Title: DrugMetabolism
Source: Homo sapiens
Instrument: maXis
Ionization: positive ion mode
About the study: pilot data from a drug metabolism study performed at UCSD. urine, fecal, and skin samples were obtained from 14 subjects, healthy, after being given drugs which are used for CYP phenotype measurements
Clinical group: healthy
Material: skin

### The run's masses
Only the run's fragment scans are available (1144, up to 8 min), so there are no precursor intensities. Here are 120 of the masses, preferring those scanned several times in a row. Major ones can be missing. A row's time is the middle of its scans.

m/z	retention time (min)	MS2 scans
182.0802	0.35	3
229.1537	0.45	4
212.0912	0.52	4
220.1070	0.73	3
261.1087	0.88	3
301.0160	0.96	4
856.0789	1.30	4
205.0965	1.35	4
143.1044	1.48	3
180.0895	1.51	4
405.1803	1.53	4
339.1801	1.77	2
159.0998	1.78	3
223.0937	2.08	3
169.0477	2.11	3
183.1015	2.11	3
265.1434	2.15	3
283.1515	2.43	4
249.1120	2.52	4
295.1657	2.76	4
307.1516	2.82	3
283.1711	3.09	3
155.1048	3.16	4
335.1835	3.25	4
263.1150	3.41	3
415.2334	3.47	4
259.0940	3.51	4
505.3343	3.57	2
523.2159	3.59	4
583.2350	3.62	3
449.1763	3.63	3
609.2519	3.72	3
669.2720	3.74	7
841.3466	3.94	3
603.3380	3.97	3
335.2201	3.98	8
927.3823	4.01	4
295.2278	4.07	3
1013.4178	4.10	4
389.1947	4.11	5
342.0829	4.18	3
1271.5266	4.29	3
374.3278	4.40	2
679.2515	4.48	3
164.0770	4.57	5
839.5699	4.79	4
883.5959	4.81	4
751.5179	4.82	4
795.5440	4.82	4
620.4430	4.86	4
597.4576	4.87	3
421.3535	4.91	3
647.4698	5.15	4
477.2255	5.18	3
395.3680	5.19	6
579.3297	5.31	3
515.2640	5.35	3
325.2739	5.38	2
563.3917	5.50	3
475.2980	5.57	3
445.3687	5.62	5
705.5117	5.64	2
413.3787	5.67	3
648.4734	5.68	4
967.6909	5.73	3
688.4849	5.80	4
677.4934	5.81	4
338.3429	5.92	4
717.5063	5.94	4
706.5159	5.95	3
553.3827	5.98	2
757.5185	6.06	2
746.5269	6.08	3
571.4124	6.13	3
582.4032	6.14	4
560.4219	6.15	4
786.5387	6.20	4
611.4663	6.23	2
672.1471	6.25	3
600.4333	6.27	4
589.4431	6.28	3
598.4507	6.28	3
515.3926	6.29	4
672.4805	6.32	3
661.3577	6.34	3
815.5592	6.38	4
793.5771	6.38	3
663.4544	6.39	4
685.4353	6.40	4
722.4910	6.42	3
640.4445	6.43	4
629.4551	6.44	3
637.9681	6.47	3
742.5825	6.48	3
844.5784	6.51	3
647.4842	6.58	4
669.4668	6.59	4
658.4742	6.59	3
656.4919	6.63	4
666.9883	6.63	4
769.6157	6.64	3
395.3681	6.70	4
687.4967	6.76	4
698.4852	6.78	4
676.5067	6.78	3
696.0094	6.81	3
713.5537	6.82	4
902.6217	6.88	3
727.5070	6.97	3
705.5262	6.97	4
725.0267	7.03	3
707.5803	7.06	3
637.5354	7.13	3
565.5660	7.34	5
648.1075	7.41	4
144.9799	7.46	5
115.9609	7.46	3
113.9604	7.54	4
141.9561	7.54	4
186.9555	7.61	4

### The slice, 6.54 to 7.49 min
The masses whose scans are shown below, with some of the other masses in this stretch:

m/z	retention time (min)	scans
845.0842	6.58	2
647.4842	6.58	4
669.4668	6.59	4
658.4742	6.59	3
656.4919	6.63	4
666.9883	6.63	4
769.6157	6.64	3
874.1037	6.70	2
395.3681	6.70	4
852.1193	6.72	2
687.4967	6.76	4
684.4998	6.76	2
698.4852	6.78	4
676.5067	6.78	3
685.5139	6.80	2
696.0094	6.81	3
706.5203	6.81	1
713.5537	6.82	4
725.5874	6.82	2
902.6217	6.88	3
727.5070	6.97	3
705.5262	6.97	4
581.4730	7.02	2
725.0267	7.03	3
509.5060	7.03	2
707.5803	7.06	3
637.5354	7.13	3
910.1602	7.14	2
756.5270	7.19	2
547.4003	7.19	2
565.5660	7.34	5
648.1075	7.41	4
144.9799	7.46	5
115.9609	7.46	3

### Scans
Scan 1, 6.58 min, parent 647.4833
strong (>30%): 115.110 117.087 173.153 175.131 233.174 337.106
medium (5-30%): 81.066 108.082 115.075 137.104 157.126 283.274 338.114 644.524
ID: By mass alone: 108.082 C7H10N+.

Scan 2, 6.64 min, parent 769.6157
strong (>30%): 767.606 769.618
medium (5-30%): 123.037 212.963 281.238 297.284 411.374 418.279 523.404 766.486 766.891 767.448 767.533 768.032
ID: Not annotated.

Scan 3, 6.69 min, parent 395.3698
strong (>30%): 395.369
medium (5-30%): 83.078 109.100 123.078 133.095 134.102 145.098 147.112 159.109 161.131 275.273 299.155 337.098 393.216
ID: Tentative composition C29H47+. This scan alone may not settle the call.

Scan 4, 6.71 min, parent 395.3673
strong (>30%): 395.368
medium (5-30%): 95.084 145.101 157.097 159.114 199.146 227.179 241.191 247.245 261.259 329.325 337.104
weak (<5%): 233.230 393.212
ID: Tentative composition C29H47+. This scan alone may not settle the call.

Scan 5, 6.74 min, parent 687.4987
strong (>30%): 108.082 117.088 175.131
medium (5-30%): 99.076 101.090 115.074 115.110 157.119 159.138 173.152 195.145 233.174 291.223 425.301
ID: By mass alone: 108.082 C7H10N+.

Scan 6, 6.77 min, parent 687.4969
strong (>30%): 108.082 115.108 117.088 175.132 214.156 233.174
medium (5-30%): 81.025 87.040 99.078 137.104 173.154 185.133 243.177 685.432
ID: By mass alone: 173.154 C10H21O2+, 108.082 C7H10N+.

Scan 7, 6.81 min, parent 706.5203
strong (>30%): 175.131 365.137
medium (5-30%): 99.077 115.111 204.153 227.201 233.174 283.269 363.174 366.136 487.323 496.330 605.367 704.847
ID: No confident match or formula.

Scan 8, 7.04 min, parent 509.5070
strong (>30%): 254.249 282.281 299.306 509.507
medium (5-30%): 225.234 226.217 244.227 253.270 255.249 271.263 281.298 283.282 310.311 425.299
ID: Ion formula C32H65N2O2+; adduct and structure open. This scan alone may not settle the call.

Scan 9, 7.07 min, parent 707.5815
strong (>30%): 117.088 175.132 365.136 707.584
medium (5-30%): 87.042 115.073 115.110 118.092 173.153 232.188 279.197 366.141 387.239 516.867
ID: By mass alone: 87.042 C4H7O2+.

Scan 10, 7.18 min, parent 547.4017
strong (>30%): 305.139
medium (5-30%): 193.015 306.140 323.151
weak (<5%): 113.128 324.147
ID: [M+H]+ of C33H54O6; a weak lead is Tris(2-ethylhexyl)trimellitate, CCCCC(CC)COC(=O)c1ccc(C(=O)OCC(CC)CCCC)c(C(=O)OCC(CC)CCCC)c1 or something close to it. This scan alone may not settle the call.
Ranked candidates for C33H54O6 [M+H]+:
  0.37 Tris(2-ethylhexyl)trimellitate, CCCCC(CC)COC(=O)c1ccc(C(=O)OCC(CC)CCCC)c(C(=O)OCC(CC)CCCC)c1
  0.19 trioctyl benzene-1,2,4-tricarboxylate, CCCCCCCCOC(=O)c1ccc(C(=O)OCCCCCCCC)c(C(=O)OCCCCCCCC)c1
  0.08 tris(2-methylheptyl) benzene-1,2,4-tricarboxylate, CCCCCC(C)COC(=O)c1ccc(C(=O)OCC(C)CCCCC)c(C(=O)OCC(C)CCCCC)c1
  0.03 CCCCCC(C)COC(=O)c1ccc(C(=O)OCCC(C)CCCC)c(C(=O)OCCCCC(C)CC)c1
  0.33 something else
Peak formulas, by exact mass:
  m/z 305.139 C17H21O5+

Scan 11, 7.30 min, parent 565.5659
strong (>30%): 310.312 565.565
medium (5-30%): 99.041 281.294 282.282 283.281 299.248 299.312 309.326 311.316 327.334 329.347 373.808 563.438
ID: [M+H]+ of C36H72N2O2; a weak lead is N-[2-(hexadecanoylamino)ethyl]octadecanamide, CCCCCCCCCCCCCCCCCC(=O)NCCNC(=O)CCCCCCCCCCCCCCC or something close to it. This scan alone may not settle the call.
Peak formulas, by exact mass:
  m/z 565.565 C36H73N2O2+ (precursor)
  m/z 327.334 C20H43N2O+
  m/z 310.312 C20H40NO+
  m/z 309.326 C20H41N2+
  m/z 281.294 C18H37N2+

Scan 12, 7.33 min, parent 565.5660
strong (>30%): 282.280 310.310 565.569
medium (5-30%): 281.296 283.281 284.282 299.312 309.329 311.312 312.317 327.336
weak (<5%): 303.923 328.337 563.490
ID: [M+H]+ of C36H72N2O2; probably N-[2-(hexadecanoylamino)ethyl]octadecanamide, CCCCCCCCCCCCCCCCCC(=O)NCCNC(=O)CCCCCCCCCCCCCCC or a near isomer. Likely class: Fatty Acyls. This scan alone may not settle the call.
Peak formulas, by exact mass:
  m/z 565.569 C36H73N2O2+ (precursor)
  m/z 327.336 C20H43N2O+
  m/z 310.310 C20H40NO+
  m/z 282.280 C18H36NO+
  m/z 281.296 C18H37N2+

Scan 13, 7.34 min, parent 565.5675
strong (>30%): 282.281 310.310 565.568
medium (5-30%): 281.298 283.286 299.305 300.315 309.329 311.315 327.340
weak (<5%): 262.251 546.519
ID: Ion formula C36H73N2O2+; adduct and structure open. This scan alone may not settle the call.

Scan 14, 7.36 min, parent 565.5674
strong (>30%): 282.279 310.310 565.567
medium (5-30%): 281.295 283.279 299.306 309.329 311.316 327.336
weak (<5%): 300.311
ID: [M+H]+ of C36H72N2O2; probably N-[2-(hexadecanoylamino)ethyl]octadecanamide, CCCCCCCCCCCCCCCCCC(=O)NCCNC(=O)CCCCCCCCCCCCCCC or a near isomer.
Peak formulas, by exact mass:
  m/z 565.567 C36H73N2O2+ (precursor)
  m/z 327.336 C20H43N2O+
  m/z 310.310 C20H40NO+
  m/z 299.306 C18H39N2O+
  m/z 282.279 C18H36NO+
  m/z 281.295 C18H37N2+

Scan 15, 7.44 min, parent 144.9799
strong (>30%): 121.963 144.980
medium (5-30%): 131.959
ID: Likely inorganic or metal-containing ion. This scan alone may not settle the call.

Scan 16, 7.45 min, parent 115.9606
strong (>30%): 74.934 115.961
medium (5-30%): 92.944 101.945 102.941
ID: Likely inorganic or metal-containing ion.

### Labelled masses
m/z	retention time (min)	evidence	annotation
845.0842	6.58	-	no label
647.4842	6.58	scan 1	no label
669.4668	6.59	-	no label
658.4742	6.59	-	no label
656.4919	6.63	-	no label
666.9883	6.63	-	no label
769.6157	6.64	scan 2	no label
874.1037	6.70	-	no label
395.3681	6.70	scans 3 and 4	tentatively C29H47+
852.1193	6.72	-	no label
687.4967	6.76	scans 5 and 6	no label
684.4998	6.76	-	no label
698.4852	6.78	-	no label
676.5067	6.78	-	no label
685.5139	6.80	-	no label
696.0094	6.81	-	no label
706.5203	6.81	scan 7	no label
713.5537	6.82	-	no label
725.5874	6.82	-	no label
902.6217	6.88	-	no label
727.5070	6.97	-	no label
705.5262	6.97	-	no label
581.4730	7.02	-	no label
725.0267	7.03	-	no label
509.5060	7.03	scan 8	probably C32H65N2O2+
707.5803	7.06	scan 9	no label
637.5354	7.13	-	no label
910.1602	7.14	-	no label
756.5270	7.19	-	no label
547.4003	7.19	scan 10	tentatively Tris(2-ethylhexyl)trimellitate or an isomer, C33H54O6 [M+H]+, usually a lab contaminant
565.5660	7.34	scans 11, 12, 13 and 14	likely N-[2-(hexadecanoylamino)ethyl]octadecanamide or an isomer, C36H72N2O2 [M+H]+, usually a lab contaminant
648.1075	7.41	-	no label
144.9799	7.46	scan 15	probably an inorganic or metal-containing ion
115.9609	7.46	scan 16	probably an inorganic or metal-containing ion